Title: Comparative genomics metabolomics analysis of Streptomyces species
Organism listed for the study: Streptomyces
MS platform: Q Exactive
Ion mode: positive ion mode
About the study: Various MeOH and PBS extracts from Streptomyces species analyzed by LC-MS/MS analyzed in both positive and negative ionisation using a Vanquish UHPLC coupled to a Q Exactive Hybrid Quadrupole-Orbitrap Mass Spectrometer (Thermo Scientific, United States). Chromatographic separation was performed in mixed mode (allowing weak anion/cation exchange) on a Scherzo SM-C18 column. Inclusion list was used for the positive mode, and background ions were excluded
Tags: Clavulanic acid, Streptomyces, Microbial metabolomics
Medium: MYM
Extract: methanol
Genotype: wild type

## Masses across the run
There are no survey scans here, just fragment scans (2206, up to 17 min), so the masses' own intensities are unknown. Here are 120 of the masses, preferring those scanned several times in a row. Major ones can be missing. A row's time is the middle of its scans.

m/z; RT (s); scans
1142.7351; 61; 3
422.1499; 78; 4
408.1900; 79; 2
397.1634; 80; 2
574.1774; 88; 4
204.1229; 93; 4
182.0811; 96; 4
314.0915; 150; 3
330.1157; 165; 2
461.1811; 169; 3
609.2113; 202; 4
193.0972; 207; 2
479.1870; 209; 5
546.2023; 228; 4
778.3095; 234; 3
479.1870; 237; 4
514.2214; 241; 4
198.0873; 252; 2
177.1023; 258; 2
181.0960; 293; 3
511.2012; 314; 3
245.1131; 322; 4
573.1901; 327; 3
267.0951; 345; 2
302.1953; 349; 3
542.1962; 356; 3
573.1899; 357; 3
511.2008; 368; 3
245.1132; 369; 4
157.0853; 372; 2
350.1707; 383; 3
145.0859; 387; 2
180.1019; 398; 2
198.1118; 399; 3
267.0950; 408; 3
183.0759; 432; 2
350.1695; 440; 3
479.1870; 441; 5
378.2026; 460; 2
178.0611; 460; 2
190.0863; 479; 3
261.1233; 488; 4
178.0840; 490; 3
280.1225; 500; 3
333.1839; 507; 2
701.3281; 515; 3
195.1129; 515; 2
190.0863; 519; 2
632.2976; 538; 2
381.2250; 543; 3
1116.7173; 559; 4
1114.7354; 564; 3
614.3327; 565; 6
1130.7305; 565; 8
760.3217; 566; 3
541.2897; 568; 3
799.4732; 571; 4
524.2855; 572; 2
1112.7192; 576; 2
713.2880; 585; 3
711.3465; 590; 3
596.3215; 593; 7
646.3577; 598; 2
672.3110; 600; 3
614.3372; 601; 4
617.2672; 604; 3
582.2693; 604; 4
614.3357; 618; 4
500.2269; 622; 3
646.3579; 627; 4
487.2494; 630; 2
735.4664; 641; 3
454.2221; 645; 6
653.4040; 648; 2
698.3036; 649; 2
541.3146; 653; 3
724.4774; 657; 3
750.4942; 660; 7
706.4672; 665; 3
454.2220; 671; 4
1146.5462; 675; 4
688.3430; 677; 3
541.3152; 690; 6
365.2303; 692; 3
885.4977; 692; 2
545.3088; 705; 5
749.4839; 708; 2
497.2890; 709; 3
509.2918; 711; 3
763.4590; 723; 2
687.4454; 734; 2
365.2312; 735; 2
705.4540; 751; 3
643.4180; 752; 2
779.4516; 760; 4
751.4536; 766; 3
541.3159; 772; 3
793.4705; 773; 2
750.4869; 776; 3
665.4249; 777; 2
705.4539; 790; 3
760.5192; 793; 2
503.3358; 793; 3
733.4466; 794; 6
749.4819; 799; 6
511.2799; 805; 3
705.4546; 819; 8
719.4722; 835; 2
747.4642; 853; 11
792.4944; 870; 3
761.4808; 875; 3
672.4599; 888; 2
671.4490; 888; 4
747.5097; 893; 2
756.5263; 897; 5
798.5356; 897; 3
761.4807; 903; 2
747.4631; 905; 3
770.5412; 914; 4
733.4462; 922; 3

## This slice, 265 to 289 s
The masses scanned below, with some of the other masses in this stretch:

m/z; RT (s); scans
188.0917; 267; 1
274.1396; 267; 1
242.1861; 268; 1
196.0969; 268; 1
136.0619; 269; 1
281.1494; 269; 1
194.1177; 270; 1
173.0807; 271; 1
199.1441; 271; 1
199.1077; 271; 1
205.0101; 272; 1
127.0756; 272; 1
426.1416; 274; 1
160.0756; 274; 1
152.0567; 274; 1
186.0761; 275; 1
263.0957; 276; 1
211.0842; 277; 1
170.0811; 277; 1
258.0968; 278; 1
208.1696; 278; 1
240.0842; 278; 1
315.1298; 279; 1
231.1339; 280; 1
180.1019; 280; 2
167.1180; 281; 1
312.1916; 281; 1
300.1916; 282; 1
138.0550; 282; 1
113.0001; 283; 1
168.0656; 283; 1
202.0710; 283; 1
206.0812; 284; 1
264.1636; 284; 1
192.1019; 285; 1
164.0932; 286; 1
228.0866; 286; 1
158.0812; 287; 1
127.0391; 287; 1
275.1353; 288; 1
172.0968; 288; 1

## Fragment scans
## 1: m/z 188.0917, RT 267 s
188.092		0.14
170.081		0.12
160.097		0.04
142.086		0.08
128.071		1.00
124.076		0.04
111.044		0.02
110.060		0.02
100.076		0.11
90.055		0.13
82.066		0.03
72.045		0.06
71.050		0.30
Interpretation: C8H14NO4+; most likely C8H13NO4 as [M+H]+. No structure assigned. Confidence 0.75.
Peaks: m/z 71.050 C4H7O+; m/z 72.045 C3H6NO+; m/z 90.055 C3H8NO2+; m/z 100.076 C5H10NO+; m/z 124.076 C7H10NO+; m/z 128.071 C6H10NO2+; m/z 142.086 C7H12NO2+; m/z 160.097 C7H14NO3+; m/z 170.081 C8H12NO3+; m/z 188.092 C8H14NO4+ (precursor)

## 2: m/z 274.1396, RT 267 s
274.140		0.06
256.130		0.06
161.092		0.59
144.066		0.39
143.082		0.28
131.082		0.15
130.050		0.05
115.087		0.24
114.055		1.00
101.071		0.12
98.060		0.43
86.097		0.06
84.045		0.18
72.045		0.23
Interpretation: C11H20N3O5+; most likely C11H19N3O5 as [M+H]+. No structure assigned. Confidence 0.99.
Candidates for C11H19N3O5 [M+H]+, with the chance of each: 13% CNC(=O)CCC(NC(=O)CCNC(C)=O)C(=O)O (in silico); 12% CC(=O)NC(C)C(=O)NC(C)C(=O)NC(C)C(=O)O; 75% other
Peaks: m/z 72.045 C3H6NO+; m/z 84.045 C4H6NO+; m/z 86.097 C5H12N+; m/z 98.060 C5H8NO+; m/z 101.071 C4H9N2O+; m/z 114.055 C5H8NO2+; m/z 115.087 C5H11N2O+; m/z 130.050 C5H8NO3+; m/z 131.082 C5H11N2O2+; m/z 143.082 C6H11N2O2+; m/z 144.066 C6H10NO3+; m/z 161.092 C6H13N2O3+; m/z 256.130 C11H18N3O4+; m/z 274.140 C11H20N3O5+ (precursor)

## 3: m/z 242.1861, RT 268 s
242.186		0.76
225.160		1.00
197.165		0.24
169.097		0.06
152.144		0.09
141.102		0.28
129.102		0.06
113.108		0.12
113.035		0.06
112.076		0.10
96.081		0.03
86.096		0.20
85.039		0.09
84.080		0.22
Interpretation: C12H24N3O2+; most likely C12H23N3O2 as [M+H]+. No structure assigned. Confidence 0.74.
Candidates for C12H23N3O2 [M+H]+, with the chance of each: 40% 3-(4-aminobutyl)-6-(2-methylpropyl)piperazine-2,5-dione, CC(C)CC1NC(=O)C(CCCCN)NC1=O; 10% 3-(4-aminobutyl)-6-[(2S)-butan-2-yl]piperazine-2,5-dione, CCC(C)C1NC(=O)C(CCCCN)NC1=O (in silico); 50% other
Peaks: m/z 84.080 C5H10N+; m/z 85.039 C3H5N2O+; m/z 86.096 C5H12N+; m/z 112.076 C6H10NO+; m/z 113.035 C4H5N2O2+; m/z 113.108 C6H13N2+; m/z 129.102 C6H13N2O+; m/z 141.102 C7H13N2O+; m/z 152.144 C10H18N+; m/z 169.097 C8H13N2O2+; m/z 197.165 C11H21N2O+; m/z 225.160 C12H21N2O2+; m/z 242.186 C12H24N3O2+ (precursor)

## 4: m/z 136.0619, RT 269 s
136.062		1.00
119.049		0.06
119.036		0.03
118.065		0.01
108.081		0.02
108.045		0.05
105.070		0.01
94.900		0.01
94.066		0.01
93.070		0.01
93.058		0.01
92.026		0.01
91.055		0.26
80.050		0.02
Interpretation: Composition C5H6N5+; not identified further.

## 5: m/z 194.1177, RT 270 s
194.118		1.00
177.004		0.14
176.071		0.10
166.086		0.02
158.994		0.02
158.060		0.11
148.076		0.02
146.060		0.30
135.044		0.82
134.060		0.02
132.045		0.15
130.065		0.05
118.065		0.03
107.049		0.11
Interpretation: C11H16NO2+; most likely C11H15NO2 as [M+H]+. No structure assigned. Confidence 0.91.
Candidates for C11H15NO2 [M+H]+, with the chance of each: 22% 2-phenyl-2-(propylamino)acetic acid, CCCNC(C(=O)O)c1ccccc1; 78% other
Peaks: m/z 107.049 C7H7O+; m/z 130.065 C9H8N+; m/z 132.045 C8H6NO+; m/z 135.044 C8H7O2+; m/z 146.060 C9H8NO+; m/z 194.118 C11H16NO2+ (precursor)

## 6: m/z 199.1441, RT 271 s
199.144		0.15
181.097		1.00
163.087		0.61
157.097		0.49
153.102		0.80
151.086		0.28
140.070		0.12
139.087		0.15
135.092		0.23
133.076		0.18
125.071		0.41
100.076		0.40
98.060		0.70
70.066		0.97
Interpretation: Composition C10H19N2O2+; not identified further. Confidence 0.99.
Peaks: m/z 70.066 C4H8N+; m/z 98.060 C5H8NO+; m/z 100.076 C5H10NO+; m/z 125.071 C6H9N2O+; m/z 133.076 C8H9N2+; m/z 135.092 C8H11N2+; m/z 139.087 C7H11N2O+; m/z 140.070 C7H10NO2+; m/z 151.086 C8H11N2O+; m/z 153.102 C8H13N2O+; m/z 157.097 C7H13N2O2+; m/z 199.144 C10H19N2O2+ (precursor)

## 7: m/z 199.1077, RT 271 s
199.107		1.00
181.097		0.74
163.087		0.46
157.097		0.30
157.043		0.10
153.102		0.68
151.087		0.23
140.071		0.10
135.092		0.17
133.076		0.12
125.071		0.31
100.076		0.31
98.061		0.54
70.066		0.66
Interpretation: Composition C9H15N2O3+; not identified further. Confidence 0.99.
Peaks: m/z 70.066 C4H8N+; m/z 98.061 C5H8NO+; m/z 100.076 C5H10NO+; m/z 125.071 C6H9N2O+; m/z 133.076 C8H9N2+; m/z 135.092 C8H11N2+; m/z 140.071 C7H10NO2+; m/z 151.087 C8H11N2O+; m/z 153.102 C8H13N2O+; m/z 157.097 C7H13N2O2+; m/z 163.087 C9H11N2O+; m/z 181.097 C9H13N2O2+; m/z 199.107 C9H15N2O3+ (precursor)

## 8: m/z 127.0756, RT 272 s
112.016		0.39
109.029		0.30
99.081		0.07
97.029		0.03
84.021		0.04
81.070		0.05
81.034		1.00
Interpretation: Tentatively 2-(Ethoxymethyl)furan, CCOCc1ccco1 (C7H10O2, [M+H]+). Confidence 0.53.
Candidates for C7H10O2 [M+H]+, with the chance of each: 53% 2-(Ethoxymethyl)furan, CCOCc1ccco1; 7% 3-ethoxycyclopent-3-en-1-one, CCOC1=CCC(=O)C1; 40% other
Peaks: m/z 81.034 C5H5O+; m/z 81.070 C6H9+; m/z 99.081 C6H11O+

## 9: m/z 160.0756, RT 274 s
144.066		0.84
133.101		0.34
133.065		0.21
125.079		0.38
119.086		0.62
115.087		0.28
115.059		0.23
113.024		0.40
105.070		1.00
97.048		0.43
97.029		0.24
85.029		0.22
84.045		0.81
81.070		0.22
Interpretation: C10H10NO+; most likely C10H9NO as [M+H]+. No structure assigned. Much of the strong signal is not assigned to this ion.

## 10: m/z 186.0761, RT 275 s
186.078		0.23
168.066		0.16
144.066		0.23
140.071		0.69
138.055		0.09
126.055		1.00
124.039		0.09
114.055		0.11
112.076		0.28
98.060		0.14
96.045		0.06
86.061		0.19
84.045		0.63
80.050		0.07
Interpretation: Composition C8H12NO4+; not identified further. Confidence 1.00.
Candidates, with the chance of each: 6% CC(=O)NC1C2OCC(O2)C(O)C1O as [M+H-H2O]+; 5% N-acetylglucosamine, CC(=O)NC1C(O)OC(CO)C(O)C1O as [M+H-2H2O]+; 3% CC(=O)NC1=CC(O)C(CO)OC1O as [M+H-H2O]+; 86% other
Peaks: m/z 80.050 C5H6N+; m/z 84.045 C4H6NO+; m/z 86.061 C4H8NO+; m/z 96.045 C5H6NO+; m/z 98.060 C5H8NO+; m/z 112.076 C6H10NO+; m/z 114.055 C5H8NO2+; m/z 124.039 C6H6NO2+; m/z 126.055 C6H8NO2+; m/z 138.055 C7H8NO2+; m/z 140.071 C7H10NO2+; m/z 144.066 C6H10NO3+; m/z 168.066 C8H10NO3+; m/z 186.078 C8H12NO4+ (precursor)

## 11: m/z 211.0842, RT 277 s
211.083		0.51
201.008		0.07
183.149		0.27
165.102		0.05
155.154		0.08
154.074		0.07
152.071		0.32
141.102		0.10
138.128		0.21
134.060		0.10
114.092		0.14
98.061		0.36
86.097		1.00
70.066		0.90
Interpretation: Mass differences fit C2H8NO4P to 70.066. Low-mass fragments fit 152.071 C8H10NO2+, 114.092 C6H12NO+, 98.061 C5H8NO+, 86.097 C5H12N+. Commonly read as 86.097 (leucine or isoleucine immonium), though other structures fit.

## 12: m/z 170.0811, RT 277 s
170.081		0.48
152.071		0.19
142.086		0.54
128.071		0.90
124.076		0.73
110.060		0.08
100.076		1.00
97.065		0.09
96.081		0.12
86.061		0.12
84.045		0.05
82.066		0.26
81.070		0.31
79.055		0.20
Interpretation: Composition C8H12NO3+; not identified further. Confidence 1.00.
Peaks: m/z 79.055 C6H7+; m/z 81.070 C6H9+; m/z 82.066 C5H8N+; m/z 84.045 C4H6NO+; m/z 86.061 C4H8NO+; m/z 96.081 C6H10N+; m/z 97.065 C6H9O+; m/z 100.076 C5H10NO+; m/z 110.060 C6H8NO+; m/z 124.076 C7H10NO+; m/z 128.071 C6H10NO2+; m/z 142.086 C7H12NO2+; m/z 152.071 C8H10NO2+; m/z 170.081 C8H12NO3+ (precursor)

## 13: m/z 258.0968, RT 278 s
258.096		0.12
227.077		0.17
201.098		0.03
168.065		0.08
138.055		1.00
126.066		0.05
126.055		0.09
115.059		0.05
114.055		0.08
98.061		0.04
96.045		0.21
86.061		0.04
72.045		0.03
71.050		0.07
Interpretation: Composition C11H16NO6+; not identified further. Confidence 0.98.
Candidates for C11H17NO7 [M+H-H2O]+, with the chance of each: 25% C=CC(=O)N(C(C)=O)C1C(O)OC(CO)C(O)C1O; 3% CC(O)=NC1C2OCC(O2)C(O)C1OC(C)C(=O)O; 72% other
Peaks: m/z 71.050 C4H7O+; m/z 96.045 C5H6NO+; m/z 98.061 C5H8NO+; m/z 114.055 C5H8NO2+; m/z 126.055 C6H8NO2+; m/z 138.055 C7H8NO2+; m/z 168.065 C8H10NO3+; m/z 258.096 C11H16NO6+ (precursor)

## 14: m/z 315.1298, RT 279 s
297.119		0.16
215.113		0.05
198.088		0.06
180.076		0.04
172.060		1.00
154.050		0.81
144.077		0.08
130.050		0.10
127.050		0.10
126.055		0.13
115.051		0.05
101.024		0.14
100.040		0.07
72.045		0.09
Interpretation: C12H19N4O6+; most likely C12H18N4O6 as [M+H]+. No structure assigned. Confidence 0.89.
Peaks: m/z 72.045 C3H6NO+; m/z 100.040 C4H6NO2+; m/z 101.024 C4H5O3+; m/z 115.051 C4H7N2O2+; m/z 126.055 C6H8NO2+; m/z 127.050 C5H7N2O2+; m/z 130.050 C5H8NO3+; m/z 144.077 C5H10N3O2+; m/z 154.050 C7H8NO3+; m/z 172.060 C7H10NO4+; m/z 198.088 C8H12N3O3+; m/z 215.113 C8H15N4O3+; m/z 297.119 C12H17N4O5+

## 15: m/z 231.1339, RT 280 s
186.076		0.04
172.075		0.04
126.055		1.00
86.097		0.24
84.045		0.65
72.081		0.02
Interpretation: Composition C10H19N2O4+; not identified further. Confidence 0.99.
Peaks: m/z 84.045 C4H6NO+; m/z 86.097 C5H12N+; m/z 126.055 C6H8NO2+

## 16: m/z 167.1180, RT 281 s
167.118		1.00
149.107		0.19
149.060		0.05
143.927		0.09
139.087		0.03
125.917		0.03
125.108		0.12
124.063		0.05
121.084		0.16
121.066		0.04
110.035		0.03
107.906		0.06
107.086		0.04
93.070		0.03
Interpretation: C9H15N2O+; most likely C9H14N2O as [M+H]+. No structure assigned. Confidence 0.95.
Candidates for C9H14N2O [M+H]+, with the chance of each: 10% 1-[2-(2-methylpropyl)-1H-imidazol-5-yl]ethanone, CC(=O)c1cnc(CC(C)C)[nH]1; 10% CCCCc1ncc(C(C)=O)[nH]1 (in silico); 4% 1-[5-(2-methylpropyl)-1H-pyrazol-3-yl]ethanone, CC(=O)c1cc(CC(C)C)[nH]n1; 76% other
Peaks: m/z 93.070 C7H9+; m/z 107.086 C8H11+; m/z 121.066 C8H9O+; m/z 124.063 C6H8N2O+•; m/z 125.108 C7H13N2+; m/z 139.087 C7H11N2O+; m/z 149.107 C9H13N2+; m/z 167.118 C9H15N2O+ (precursor)

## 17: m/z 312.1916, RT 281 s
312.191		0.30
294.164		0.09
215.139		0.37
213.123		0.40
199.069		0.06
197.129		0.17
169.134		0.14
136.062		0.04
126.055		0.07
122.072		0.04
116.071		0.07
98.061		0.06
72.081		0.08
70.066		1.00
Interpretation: C15H26N3O4+; most likely C15H25N3O4 as [M+H]+. No structure assigned. Confidence 0.98. Class: Polypeptides.
Candidates for C15H25N3O4 [M+H]+, with the chance of each: 39% Pro-Pro-Val, CC(C)C(NC(=O)C1CCCN1C(=O)C1CCCN1)C(=O)O; 11% Val-pro-pro, CC(C)C(N)C(=O)N1CCCC1C(=O)N1CCCC1C(=O)O; 7% Pro-Val-Pro, CC(C)C(NC(=O)C1CCCN1)C(=O)N1CCCC1C(=O)O; 43% other
Peaks: m/z 70.066 C4H8N+; m/z 72.081 C4H10N+; m/z 98.061 C5H8NO+; m/z 116.071 C5H10NO2+; m/z 126.055 C6H8NO2+; m/z 169.134 C9H17N2O+; m/z 197.129 C10H17N2O2+; m/z 213.123 C10H17N2O3+; m/z 215.139 C10H19N2O3+; m/z 312.191 C15H26N3O4+ (precursor)

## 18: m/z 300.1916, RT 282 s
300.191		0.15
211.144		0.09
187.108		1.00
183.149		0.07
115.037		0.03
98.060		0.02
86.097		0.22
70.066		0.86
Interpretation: C14H26N3O4+; most likely C14H25N3O4 as [M+H]+. No structure assigned. Confidence 1.00. Class: Carboxylic acids and derivatives.
Candidates for C14H25N3O4 [M+H]+, with the chance of each: 16% Ile-Pro-Ala, CCC(C)C(N)C(=O)N1CCCC1C(=O)NC(C)C(=O)O; 11% Leu-Pro-Ala, CC(C)CC(N)C(=O)N1CCCC1C(=O)NC(C)C(=O)O; 73% other
Peaks: m/z 70.066 C4H8N+; m/z 86.097 C5H12N+; m/z 183.149 C10H19N2O+; m/z 187.108 C8H15N2O3+; m/z 211.144 C11H19N2O2+; m/z 300.191 C14H26N3O4+ (precursor)

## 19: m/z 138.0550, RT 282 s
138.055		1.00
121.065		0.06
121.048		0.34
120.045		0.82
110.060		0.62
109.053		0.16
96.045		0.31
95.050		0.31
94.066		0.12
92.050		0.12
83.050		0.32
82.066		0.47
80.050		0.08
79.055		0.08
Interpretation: Composition C7H8NO2+; not identified further. Confidence 1.00.
Peaks: m/z 79.055 C6H7+; m/z 80.050 C5H6N+; m/z 82.066 C5H8N+; m/z 83.050 C5H7O+; m/z 92.050 C6H6N+; m/z 94.066 C6H8N+; m/z 95.050 C6H7O+; m/z 96.045 C5H6NO+; m/z 109.053 C6H7NO+•; m/z 110.060 C6H8NO+; m/z 120.045 C7H6NO+; m/z 138.055 C7H8NO2+ (precursor)

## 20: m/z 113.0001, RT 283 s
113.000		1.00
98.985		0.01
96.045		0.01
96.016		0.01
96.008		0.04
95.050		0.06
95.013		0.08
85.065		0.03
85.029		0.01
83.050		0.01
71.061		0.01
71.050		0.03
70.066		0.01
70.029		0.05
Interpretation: Ion formula probably CH6O4P+. A better scan would help confirm this.

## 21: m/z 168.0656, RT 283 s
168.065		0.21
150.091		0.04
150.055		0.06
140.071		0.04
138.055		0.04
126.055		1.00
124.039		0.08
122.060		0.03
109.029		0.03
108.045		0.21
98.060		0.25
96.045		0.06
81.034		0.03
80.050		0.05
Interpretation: Composition C8H10NO3+; not identified further. Confidence 0.99.
Peaks: m/z 80.050 C5H6N+; m/z 96.045 C5H6NO+; m/z 98.060 C5H8NO+; m/z 108.045 C6H6NO+; m/z 124.039 C6H6NO2+; m/z 126.055 C6H8NO2+; m/z 140.071 C7H10NO2+; m/z 150.055 C8H8NO2+; m/z 168.065 C8H10NO3+ (precursor)

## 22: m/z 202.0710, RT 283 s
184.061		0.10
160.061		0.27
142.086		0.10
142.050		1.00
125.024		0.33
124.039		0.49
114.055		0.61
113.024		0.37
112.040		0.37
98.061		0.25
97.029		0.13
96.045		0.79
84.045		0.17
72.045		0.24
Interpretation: Composition C8H12NO5+; not identified further. Confidence 1.00.
Peaks: m/z 72.045 C3H6NO+; m/z 84.045 C4H6NO+; m/z 96.045 C5H6NO+; m/z 97.029 C5H5O2+; m/z 98.061 C5H8NO+; m/z 112.040 C5H6NO2+; m/z 113.024 C5H5O3+; m/z 114.055 C5H8NO2+; m/z 124.039 C6H6NO2+; m/z 125.024 C6H5O3+; m/z 142.050 C6H8NO3+; m/z 160.061 C6H10NO4+; m/z 184.061 C8H10NO4+

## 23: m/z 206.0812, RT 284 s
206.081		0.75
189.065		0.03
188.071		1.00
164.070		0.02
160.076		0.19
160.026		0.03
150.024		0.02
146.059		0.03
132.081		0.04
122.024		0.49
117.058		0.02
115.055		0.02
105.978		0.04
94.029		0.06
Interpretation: C11H12NO3+; most likely C11H11NO3 as [M+H]+. No structure assigned. Confidence 0.91.
Candidates for C11H11NO3 [M+H]+, with the chance of each: 14% C#CCCC(=O)Nc1c(O)cccc1O (in silico); 5% 3-[(4-hydroxyanilino)methylidene]oxolan-2-one, O=C1OCCC1=CNc1ccc(O)cc1; 81% other
Peaks: m/z 94.029 C5H4NO+; m/z 122.024 C6H4NO2+; m/z 132.081 C9H10N+; m/z 160.076 C10H10NO+; m/z 188.071 C11H10NO2+; m/z 206.081 C11H12NO3+ (precursor)

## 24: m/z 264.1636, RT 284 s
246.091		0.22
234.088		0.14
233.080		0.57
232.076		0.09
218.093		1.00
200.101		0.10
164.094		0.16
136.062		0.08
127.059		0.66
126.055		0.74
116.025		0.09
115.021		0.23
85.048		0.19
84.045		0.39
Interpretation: Not annotated.

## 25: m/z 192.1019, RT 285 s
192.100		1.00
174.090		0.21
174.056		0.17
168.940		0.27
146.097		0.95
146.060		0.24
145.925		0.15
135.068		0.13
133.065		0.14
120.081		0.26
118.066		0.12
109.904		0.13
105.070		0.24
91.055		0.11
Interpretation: Mass differences fit CH2O2 to 146.097, C2H6O to 146.060. Ranked ion formulas (unconfirmed): C11H14NO2+ 0.92. If right, neutral C11H13NO2, [M+H]+. Assuming C11H14NO2+: peaks explained: 146.097 C10H12N+, 146.060 C9H8NO+, 133.065 C9H9O+, 120.081 C8H10N+, 118.066 C8H8N+, 105.070 C8H9+, 91.055 C7H7+.

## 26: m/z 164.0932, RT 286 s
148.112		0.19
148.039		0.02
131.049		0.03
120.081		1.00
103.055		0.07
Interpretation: Composition C7H10N5+; not identified further. A better scan would help confirm this. Much of the strong signal is not assigned to this ion.

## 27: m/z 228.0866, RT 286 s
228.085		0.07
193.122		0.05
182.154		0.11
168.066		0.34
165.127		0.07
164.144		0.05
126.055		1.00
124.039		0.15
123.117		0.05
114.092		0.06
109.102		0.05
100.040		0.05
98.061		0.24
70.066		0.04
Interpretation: Composition C10H14NO5+; not identified further. Confidence 1.00.
Peaks: m/z 70.066 C4H8N+; m/z 98.061 C5H8NO+; m/z 100.040 C4H6NO2+; m/z 109.102 C8H13+; m/z 114.092 C6H12NO+; m/z 124.039 C6H6NO2+; m/z 126.055 C6H8NO2+; m/z 168.066 C8H10NO3+; m/z 228.085 C10H14NO5+ (precursor)

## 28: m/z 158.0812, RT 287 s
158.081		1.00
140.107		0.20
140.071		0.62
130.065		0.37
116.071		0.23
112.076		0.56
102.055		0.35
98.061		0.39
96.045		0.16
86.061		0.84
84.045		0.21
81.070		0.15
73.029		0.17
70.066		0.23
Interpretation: Composition C7H12NO3+; not identified further. Confidence 0.99.
Peaks: m/z 70.066 C4H8N+; m/z 73.029 C3H5O2+; m/z 81.070 C6H9+; m/z 84.045 C4H6NO+; m/z 86.061 C4H8NO+; m/z 96.045 C5H6NO+; m/z 98.061 C5H8NO+; m/z 102.055 C4H8NO2+; m/z 112.076 C6H10NO+; m/z 116.071 C5H10NO2+; m/z 140.071 C7H10NO2+; m/z 158.081 C7H12NO3+ (precursor)

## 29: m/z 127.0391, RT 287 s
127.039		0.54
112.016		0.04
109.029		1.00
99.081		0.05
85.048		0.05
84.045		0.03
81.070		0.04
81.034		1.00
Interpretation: Composition C6H7O3+; not identified further. Confidence 1.00.
Peaks: m/z 81.034 C5H5O+; m/z 109.029 C6H5O2+; m/z 127.039 C6H7O3+ (precursor)

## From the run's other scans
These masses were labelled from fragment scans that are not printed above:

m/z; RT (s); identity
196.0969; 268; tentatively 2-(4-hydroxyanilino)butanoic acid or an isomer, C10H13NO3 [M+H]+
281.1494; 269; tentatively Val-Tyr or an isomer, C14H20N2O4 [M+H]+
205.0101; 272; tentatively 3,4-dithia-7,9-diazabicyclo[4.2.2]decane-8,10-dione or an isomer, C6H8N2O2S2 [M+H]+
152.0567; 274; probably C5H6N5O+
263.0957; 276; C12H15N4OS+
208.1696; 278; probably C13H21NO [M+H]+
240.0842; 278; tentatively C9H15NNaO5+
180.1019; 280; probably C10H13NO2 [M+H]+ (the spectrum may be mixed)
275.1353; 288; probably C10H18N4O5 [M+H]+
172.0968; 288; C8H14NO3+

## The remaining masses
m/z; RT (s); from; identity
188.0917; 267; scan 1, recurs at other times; probably C8H13NO4 [M+H]+ (perhaps background, or a peak's tail)
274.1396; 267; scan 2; probably C11H19N3O5 [M+H]+
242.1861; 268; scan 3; probably C12H23N3O2 [M+H]+
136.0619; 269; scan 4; probably C5H6N5+
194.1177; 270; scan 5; probably C11H15NO2 [M+H]+
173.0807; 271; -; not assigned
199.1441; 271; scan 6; C10H19N2O2+
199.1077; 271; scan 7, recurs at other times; C9H15N2O3+ (perhaps background, or a peak's tail)
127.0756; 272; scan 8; tentatively 2-(Ethoxymethyl)furan, C7H10O2 [M+H]+
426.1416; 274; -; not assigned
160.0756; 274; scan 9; probably C10H9NO [M+H]+ (the spectrum may be mixed)
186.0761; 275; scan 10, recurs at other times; C8H12NO4+ (perhaps background, or a peak's tail)
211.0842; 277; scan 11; not assigned
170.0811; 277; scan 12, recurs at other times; C8H12NO3+ (perhaps background, or a peak's tail)
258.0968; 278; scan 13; C11H16NO6+
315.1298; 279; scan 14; probably C12H18N4O6 [M+H]+
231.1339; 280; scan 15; C10H19N2O4+
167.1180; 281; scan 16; probably C9H14N2O [M+H]+
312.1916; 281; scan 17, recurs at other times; probably C15H25N3O4 [M+H]+ (perhaps background, or a peak's tail)
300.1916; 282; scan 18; probably C14H25N3O4 [M+H]+
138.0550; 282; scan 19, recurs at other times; C7H8NO2+ (perhaps background, or a peak's tail)
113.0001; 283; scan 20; tentatively CH6O4P+
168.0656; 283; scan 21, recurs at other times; C8H10NO3+ (perhaps background, or a peak's tail)
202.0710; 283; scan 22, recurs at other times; C8H12NO5+ (perhaps background, or a peak's tail)
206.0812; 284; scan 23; probably C11H11NO3 [M+H]+
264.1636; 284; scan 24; not assigned
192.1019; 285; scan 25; not assigned
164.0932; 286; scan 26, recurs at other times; probably C7H10N5+ (the spectrum may be mixed) (perhaps background, or a peak's tail)
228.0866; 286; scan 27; C10H14NO5+
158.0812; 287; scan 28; C7H12NO3+
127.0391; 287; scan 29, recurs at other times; C6H7O3+ (perhaps background, or a peak's tail)